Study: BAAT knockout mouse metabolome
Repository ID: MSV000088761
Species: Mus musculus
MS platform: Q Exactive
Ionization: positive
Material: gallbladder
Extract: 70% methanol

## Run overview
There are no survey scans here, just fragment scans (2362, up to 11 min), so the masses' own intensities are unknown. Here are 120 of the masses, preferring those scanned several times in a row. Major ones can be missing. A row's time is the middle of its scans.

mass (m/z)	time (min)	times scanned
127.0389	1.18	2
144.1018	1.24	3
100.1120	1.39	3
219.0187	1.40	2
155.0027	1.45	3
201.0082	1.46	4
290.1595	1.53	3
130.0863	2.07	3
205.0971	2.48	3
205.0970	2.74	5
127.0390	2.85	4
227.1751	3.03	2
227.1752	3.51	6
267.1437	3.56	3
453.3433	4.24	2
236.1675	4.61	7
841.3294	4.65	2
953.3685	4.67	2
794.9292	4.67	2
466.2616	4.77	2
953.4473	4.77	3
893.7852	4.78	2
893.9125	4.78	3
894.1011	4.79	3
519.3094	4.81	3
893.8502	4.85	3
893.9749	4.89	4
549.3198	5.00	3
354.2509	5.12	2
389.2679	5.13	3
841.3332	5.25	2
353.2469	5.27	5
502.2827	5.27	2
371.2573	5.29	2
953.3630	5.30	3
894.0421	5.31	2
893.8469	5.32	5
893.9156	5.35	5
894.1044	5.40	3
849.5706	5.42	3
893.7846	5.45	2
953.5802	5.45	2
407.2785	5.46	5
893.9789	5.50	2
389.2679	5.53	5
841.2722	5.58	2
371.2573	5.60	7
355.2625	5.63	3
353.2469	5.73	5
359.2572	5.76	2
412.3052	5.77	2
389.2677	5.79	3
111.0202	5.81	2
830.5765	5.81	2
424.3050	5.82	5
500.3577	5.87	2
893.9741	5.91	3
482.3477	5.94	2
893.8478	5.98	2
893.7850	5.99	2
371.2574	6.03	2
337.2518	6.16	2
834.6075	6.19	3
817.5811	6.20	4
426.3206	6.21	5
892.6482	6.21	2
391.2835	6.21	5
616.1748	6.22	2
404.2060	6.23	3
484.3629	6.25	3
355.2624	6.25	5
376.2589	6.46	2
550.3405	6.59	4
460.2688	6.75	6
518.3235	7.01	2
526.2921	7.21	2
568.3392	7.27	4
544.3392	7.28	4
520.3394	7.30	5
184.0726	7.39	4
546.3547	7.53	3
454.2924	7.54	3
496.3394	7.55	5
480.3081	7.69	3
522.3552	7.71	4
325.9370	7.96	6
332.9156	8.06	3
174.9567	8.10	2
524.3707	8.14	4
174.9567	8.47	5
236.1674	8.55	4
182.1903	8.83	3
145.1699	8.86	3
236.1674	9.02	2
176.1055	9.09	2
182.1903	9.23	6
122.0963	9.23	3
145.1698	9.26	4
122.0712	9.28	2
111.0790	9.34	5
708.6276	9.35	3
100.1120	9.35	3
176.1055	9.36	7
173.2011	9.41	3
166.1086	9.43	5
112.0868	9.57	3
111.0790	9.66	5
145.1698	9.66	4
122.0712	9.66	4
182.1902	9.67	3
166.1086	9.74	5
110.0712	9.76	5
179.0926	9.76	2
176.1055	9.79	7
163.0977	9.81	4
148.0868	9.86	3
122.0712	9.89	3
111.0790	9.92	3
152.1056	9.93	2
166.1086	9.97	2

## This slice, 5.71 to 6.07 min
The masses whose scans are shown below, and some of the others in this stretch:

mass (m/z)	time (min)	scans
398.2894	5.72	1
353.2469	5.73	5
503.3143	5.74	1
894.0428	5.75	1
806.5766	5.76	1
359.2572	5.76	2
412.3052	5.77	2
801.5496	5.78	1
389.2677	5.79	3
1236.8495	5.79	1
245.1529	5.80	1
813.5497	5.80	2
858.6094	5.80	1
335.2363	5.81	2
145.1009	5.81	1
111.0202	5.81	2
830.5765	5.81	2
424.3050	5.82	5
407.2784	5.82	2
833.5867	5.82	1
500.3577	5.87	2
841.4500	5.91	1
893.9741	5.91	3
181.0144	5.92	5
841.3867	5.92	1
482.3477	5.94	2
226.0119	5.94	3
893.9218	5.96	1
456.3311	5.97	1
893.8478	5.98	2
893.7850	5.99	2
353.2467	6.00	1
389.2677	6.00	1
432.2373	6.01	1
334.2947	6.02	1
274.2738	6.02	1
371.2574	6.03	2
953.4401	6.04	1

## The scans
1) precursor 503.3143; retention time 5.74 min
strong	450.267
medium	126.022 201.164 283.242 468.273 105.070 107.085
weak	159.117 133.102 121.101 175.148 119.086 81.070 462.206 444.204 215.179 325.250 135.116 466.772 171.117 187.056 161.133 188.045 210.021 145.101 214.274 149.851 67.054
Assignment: [M+NH4]+ of C25H43NO6S; best candidate, uncertain: CC(CC(=O)NCCS(=O)(=O)O)C1CCC2C3C(O)CC4CC(O)CCC4(C)C3CCC12C. Class: Steroids and steroid derivatives.
Structure candidates for C25H43NO6S [M+NH4]+, most likely first: CC(CC(=O)NCCS(=O)(=O)O)C1CCC2C3C(O)CC4CC(O)CCC4(C)C3CCC12C: 59%; CC(CC(=O)NCCS(=O)(=O)O)C1CCC2C1C(C)CC1C2C(O)CC2CC(O)CCC21C: 8%; none of these: 33%
Peak assignments: 67.054 C5H7+; 81.070 C6H9+; 105.070 C8H9+; 107.085 C8H11+; 119.086 C9H11+; 121.101 C9H13+; 126.022 C2H8NO3S+; 133.102 C10H13+; 135.116 C10H15+; 145.101 C11H13+; 159.117 C12H15+; 161.133 C12H17+; 171.117 C13H15+; 175.148 C13H19+; 201.164 C15H21+; 210.021 C9H8NO3S+; 215.179 C16H23+; 450.267 C25H40NO4S+ (2 H2O + NH3 lost)

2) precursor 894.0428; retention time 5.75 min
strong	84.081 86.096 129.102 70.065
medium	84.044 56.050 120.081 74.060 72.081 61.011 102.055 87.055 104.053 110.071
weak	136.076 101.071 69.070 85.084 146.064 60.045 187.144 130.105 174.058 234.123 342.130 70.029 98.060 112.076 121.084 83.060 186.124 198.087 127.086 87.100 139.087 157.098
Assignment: Small ions: 136.076 C8H10NO+, 129.102 C6H13N2O+, 120.081 C8H10N+, 110.071 C5H8N3+, 102.055 C4H8NO2+, 101.071 C4H9N2O+, 87.055 C3H7N2O+, 86.096 C5H12N+, 84.081 C5H10N+, 84.044 C4H6NO+, 74.060 C3H8NO+, 72.081 C4H10N+, 70.065 C4H8N+, 69.070 C5H9+, 56.050 C3H6N+. No confident formula. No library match.

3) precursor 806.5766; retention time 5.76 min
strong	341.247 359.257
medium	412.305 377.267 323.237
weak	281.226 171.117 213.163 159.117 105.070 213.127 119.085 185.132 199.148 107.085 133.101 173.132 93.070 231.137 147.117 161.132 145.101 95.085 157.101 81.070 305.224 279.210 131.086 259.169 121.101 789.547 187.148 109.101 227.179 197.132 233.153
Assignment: Ion formula probably C46H80NO10+. Another ion of the same compound would help confirm this.
Peak assignments: 93.070 C7H9+; 105.070 C8H9+; 107.085 C8H11+; 119.085 C9H11+; 133.101 C10H13+; 159.117 C12H15+; 171.117 C13H15+; 173.132 C13H17+; 185.132 C14H17+; 199.148 C15H19+; 213.127 C15H17O+; 213.163 C16H21+; 231.137 C15H19O2+; 281.226 C21H29+; 323.237 C23H31O+; 341.247 C23H33O2+; 359.257 C23H35O3+; 377.267 C23H37O4+; 412.305 C23H42NO5+

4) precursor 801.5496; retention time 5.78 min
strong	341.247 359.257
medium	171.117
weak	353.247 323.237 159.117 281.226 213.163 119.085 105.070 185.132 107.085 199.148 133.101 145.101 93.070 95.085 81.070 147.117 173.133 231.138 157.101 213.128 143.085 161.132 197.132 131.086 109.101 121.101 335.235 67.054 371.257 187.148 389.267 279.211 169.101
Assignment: Small ions: 173.133 C13H17+, 171.117 C13H15+, 159.117 C12H15+, 147.117 C11H15+, 145.101 C11H13+, 133.101 C10H13+, 119.085 C9H11+, 107.085 C8H11+, 105.070 C8H9+, 95.085 C7H11+, 93.070 C7H9+, 81.070 C6H9+. No confident formula. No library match.

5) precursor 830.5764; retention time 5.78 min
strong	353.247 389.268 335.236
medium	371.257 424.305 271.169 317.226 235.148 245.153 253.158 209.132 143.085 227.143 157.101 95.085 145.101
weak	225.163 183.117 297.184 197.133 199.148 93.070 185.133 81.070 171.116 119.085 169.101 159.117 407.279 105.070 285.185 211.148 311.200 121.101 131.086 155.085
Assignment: [2M+NH4]+ of C24H38O5; best candidate, uncertain: 3-Dehydrocholic acid, CC(CCC(=O)O)C1CCC2C3C(O)CC4CC(=O)CCC4(C)C3CC(O)C12C. Another ion of the same compound would help confirm this.
Peak assignments: 81.070 C6H9+; 93.070 C7H9+; 95.085 C7H11+; 105.070 C8H9+; 119.085 C9H11+; 121.101 C9H13+; 131.086 C10H11+; 143.085 C11H11+; 145.101 C11H13+; 157.101 C12H13+; 159.117 C12H15+; 169.101 C13H13+; 171.116 C13H15+; 183.117 C14H15+; 185.133 C14H17+; 197.133 C15H17+; 199.148 C15H19+; 209.132 C16H17+; 211.148 C16H19+; 225.163 C17H21+; 227.143 C16H19O+; 235.148 C18H19+; 245.153 C16H21O2+; 253.158 C18H21O+; 271.169 C18H23O2+; 285.185 C19H25O2+; 297.184 C20H25O2+; 311.200 C21H27O2+; 317.226 C24H29+; 335.236 C24H31O+; 353.247 C24H33O2+; 371.257 C24H35O3+; 389.268 C24H37O4+; 407.279 C24H39O5+; 424.305 C24H42NO5+

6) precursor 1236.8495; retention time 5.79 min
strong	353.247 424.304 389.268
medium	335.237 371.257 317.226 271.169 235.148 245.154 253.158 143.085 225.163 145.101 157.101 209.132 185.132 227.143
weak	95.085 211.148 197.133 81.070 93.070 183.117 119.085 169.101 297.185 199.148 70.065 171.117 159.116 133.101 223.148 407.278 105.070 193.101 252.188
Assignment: Small ions: 169.101 C13H13+, 159.116 C12H15+, 157.101 C12H13+, 145.101 C11H13+, 143.085 C11H11+, 133.101 C10H13+, 119.085 C9H11+, 105.070 C8H9+, 95.085 C7H11+, 93.070 C7H9+, 81.070 C6H9+, 70.065 C4H8N+. No confident formula. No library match.

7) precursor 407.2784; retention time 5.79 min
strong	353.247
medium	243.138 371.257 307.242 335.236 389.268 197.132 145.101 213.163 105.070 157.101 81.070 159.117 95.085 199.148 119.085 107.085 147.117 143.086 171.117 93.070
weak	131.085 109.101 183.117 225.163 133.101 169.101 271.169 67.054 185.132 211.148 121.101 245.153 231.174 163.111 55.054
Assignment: Comes out with scan 5, and the two masses fit one molecule, C24H38O5, as [2M+NH4]+ there and [M+H]+ here. Without that clue: 3-alpha-7-beta-12-keto, C24H38O5, [M+H]+, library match (level 2). SMILES CC(CCC(=O)O)C1CCC2C3C(O)CC4CC(O)CCC4(C)C3CC(=O)C12C. Compound class: Lipids and lipid-like molecules / Steroids and steroid derivatives.
Peak assignments: 81.070 C6H9+; 93.070 C7H9+; 95.085 C7H11+; 105.070 C8H9+; 107.085 C8H11+; 109.101 C8H13+; 119.085 C9H11+; 121.101 C9H13+; 131.085 C10H11+; 133.101 C10H13+; 143.086 C11H11+; 145.101 C11H13+; 147.117 C11H15+; 157.101 C12H13+; 159.117 C12H15+; 163.111 C11H15O+; 169.101 C13H13+; 171.117 C13H15+; 183.117 C14H15+; 185.132 C14H17+; 197.132 C15H17+; 199.148 C15H19+; 211.148 C16H19+; 213.163 C16H21+; 231.174 C16H23O+; 245.153 C16H21O2+; 307.242 C23H31+; 335.236 C24H31O+; 353.247 C24H33O2+ (3 H2O lost); 371.257 C24H35O3+ (2 H2O lost); 389.268 C24H37O4+ (H2O lost)

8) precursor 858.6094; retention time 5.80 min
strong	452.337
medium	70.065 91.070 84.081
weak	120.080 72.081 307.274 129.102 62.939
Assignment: Small ions: 129.102 C6H13N2O+, 120.080 C8H10N+, 84.081 C5H10N+, 72.081 C4H10N+, 70.065 C4H8N+. No confident formula. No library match.

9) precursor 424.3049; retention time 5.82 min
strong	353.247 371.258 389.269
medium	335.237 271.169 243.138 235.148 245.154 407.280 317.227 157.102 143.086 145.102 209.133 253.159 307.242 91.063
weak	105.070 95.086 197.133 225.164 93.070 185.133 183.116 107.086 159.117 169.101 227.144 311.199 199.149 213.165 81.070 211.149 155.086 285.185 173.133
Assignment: Appears at about the same time as scan 7, and the two masses fit one molecule, C24H38O5, as [M+H]+ there and [M+NH4]+ here. [M+NH4]+ of C24H38O5; best candidate, uncertain: 3-alpha-7-beta-12-keto, CC(CCC(=O)O)C1CCC2C3C(O)CC4CC(O)CCC4(C)C3CC(=O)C12C. Class: Steroids and steroid derivatives.
Structure candidates for C24H38O5 [M+NH4]+, most likely first: 3-alpha-7-beta-12-keto, CC(CCC(=O)O)C1CCC2C3C(O)CC4CC(O)CCC4(C)C3CC(=O)C12C: 52%; CC(CCC(=O)O)C1CCC2C3CC(O)C4CC(O)CCC4(C)C3CC(=O)C12C: 4%; none of these: 44%
Peak assignments: 81.070 C6H9+; 93.070 C7H9+; 95.086 C7H11+; 105.070 C8H9+; 107.086 C8H11+; 143.086 C11H11+; 145.102 C11H13+; 155.086 C12H11+; 157.102 C12H13+; 159.117 C12H15+; 169.101 C13H13+; 173.133 C13H17+; 183.116 C14H15+; 185.133 C14H17+; 209.133 C16H17+; 213.165 C16H21+; 225.164 C17H21+; 227.144 C16H19O+; 307.242 C23H31+; 311.199 C21H27O2+; 335.237 C24H31O+; 353.247 C24H33O2+; 371.258 C24H35O3+ (2 H2O + NH3 lost); 389.269 C24H37O4+ (H2O + NH3 lost); 407.280 C24H39O5+ (NH3 lost)

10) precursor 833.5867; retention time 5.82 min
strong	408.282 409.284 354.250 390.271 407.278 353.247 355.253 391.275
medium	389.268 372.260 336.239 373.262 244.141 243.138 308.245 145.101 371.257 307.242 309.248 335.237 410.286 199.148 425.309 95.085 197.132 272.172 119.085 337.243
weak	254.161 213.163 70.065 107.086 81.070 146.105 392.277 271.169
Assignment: Small ions: 145.101 C11H13+, 119.085 C9H11+, 107.086 C8H11+, 95.085 C7H11+, 81.070 C6H9+, 70.065 C4H8N+. No confident formula. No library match.

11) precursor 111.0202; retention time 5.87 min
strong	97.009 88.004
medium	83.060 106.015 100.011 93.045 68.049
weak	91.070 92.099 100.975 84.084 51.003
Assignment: No confident formula. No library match.

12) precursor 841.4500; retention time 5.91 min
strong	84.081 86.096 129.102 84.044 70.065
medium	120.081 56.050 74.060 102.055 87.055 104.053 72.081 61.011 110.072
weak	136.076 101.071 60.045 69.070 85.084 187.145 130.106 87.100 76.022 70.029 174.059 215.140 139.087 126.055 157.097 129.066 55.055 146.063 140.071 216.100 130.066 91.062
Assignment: Small ions: 129.102 C6H13N2O+, 120.081 C8H10N+, 110.072 C5H8N3+, 102.055 C4H8NO2+, 101.071 C4H9N2O+, 87.055 C3H7N2O+, 86.096 C5H12N+, 84.081 C5H10N+, 84.044 C4H6NO+, 74.060 C3H8NO+, 72.081 C4H10N+, 70.065 C4H8N+, 69.070 C5H9+, 60.045 C2H6NO+, 56.050 C3H6N+. No confident formula. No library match.

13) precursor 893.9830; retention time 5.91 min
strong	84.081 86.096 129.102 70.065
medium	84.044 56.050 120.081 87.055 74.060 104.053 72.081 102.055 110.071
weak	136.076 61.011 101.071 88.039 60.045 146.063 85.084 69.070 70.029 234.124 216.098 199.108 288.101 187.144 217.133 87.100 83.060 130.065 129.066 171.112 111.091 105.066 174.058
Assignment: Small ions: 136.076 C8H10NO+, 129.102 C6H13N2O+, 120.081 C8H10N+, 110.071 C5H8N3+, 102.055 C4H8NO2+, 101.071 C4H9N2O+, 88.039 C3H6NO2+, 87.055 C3H7N2O+, 86.096 C5H12N+, 84.081 C5H10N+, 84.044 C4H6NO+, 74.060 C3H8NO+, 72.081 C4H10N+, 70.065 C4H8N+, 70.029 C3H4NO+, 69.070 C5H9+, 60.045 C2H6NO+, 56.050 C3H6N+. No confident formula. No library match.

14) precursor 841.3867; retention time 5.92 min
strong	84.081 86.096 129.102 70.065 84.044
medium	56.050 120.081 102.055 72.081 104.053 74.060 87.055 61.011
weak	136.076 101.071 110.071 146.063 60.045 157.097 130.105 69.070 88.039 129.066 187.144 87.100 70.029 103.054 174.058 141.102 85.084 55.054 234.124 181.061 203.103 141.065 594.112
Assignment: Small ions: 157.097 C7H13N2O2+, 136.076 C8H10NO+, 129.102 C6H13N2O+, 129.066 C5H9N2O2+, 120.081 C8H10N+, 110.071 C5H8N3+, 102.055 C4H8NO2+, 101.071 C4H9N2O+, 88.039 C3H6NO2+, 87.055 C3H7N2O+, 86.096 C5H12N+, 84.081 C5H10N+, 84.044 C4H6NO+, 74.060 C3H8NO+, 72.081 C4H10N+, 70.065 C4H8N+, 69.070 C5H9+, 60.045 C2H6NO+, 56.050 C3H6N+. No confident formula. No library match.

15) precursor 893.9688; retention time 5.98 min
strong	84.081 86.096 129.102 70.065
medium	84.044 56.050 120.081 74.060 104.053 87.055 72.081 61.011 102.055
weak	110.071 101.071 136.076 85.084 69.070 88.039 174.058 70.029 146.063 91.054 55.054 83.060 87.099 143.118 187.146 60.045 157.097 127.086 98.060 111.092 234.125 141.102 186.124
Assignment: Small ions: 136.076 C8H10NO+, 129.102 C6H13N2O+, 120.081 C8H10N+, 110.071 C5H8N3+, 102.055 C4H8NO2+, 101.071 C4H9N2O+, 88.039 C3H6NO2+, 87.055 C3H7N2O+, 86.096 C5H12N+, 84.081 C5H10N+, 84.044 C4H6NO+, 74.060 C3H8NO+, 72.081 C4H10N+, 70.065 C4H8N+, 70.029 C3H4NO+, 69.070 C5H9+, 56.050 C3H6N+. No confident formula. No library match.

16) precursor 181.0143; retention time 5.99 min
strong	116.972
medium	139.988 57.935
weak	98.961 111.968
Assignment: Likely inorganic or metal-containing ion.

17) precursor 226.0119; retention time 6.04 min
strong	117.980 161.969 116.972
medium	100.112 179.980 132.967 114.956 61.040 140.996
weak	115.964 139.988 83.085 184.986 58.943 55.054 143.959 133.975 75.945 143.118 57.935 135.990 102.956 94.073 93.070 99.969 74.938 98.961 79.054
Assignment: Likely inorganic or metal-containing ion.

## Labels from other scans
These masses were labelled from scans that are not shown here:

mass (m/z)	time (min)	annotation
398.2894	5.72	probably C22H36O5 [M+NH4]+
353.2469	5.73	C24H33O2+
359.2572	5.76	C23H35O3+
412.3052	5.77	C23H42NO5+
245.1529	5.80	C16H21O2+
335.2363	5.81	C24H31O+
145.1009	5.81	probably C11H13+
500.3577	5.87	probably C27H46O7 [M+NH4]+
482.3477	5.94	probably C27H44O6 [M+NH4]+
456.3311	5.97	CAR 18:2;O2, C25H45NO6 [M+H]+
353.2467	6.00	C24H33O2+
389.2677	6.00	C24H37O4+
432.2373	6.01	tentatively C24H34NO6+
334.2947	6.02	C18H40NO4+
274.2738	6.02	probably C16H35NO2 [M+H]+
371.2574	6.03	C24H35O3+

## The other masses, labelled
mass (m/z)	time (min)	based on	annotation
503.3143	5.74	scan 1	tentatively CC(CC(=O)NCCS(=O)(=O)O)C1CCC2C3C(O)CC4CC(O)CCC4(C)C3CCC12C, C25H43NO6S [M+NH4]+
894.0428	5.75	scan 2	not assigned
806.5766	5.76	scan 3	tentatively C46H80NO10+
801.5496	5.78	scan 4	not assigned
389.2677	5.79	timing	probably [M+H-H2O]+ of the molecule that gives 407.2784 (putatively 3-alpha-7-beta-12-keto)
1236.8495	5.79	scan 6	not assigned
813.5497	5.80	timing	probably [2M+H]+ of the molecule that gives 407.2784 (putatively 3-alpha-7-beta-12-keto)
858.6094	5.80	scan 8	not assigned
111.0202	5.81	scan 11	not assigned
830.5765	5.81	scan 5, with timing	tentatively 3-Dehydrocholic acid, C24H38O5 [2M+NH4]+, though it may just be [2M+NH4]+ of the molecule that gives 407.2784 (putatively 3-alpha-7-beta-12-keto)
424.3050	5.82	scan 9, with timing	probably [M+NH4]+ of the molecule that gives 407.2784 (putatively 3-alpha-7-beta-12-keto)
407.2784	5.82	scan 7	putatively 3-alpha-7-beta-12-keto, C24H38O5 [M+H]+
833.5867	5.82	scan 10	not assigned
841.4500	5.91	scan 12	not assigned
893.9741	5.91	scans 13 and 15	not assigned
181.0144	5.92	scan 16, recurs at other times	probably an inorganic or metal-containing ion (perhaps background, or a peak's tail)
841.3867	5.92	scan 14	not assigned
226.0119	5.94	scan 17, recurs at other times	probably an inorganic or metal-containing ion (perhaps background, or a peak's tail)
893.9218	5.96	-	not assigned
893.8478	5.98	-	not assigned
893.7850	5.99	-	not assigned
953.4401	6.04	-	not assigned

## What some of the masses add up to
- At 5.82 min, 4 masses probably come from one molecule, putatively 3-alpha-7-beta-12-keto (C24H38O5): 407.2784 [M+H]+, 424.3050 [M+NH4]+, 389.2677 [M+H-H2O]+ and 813.5497 [2M+H]+.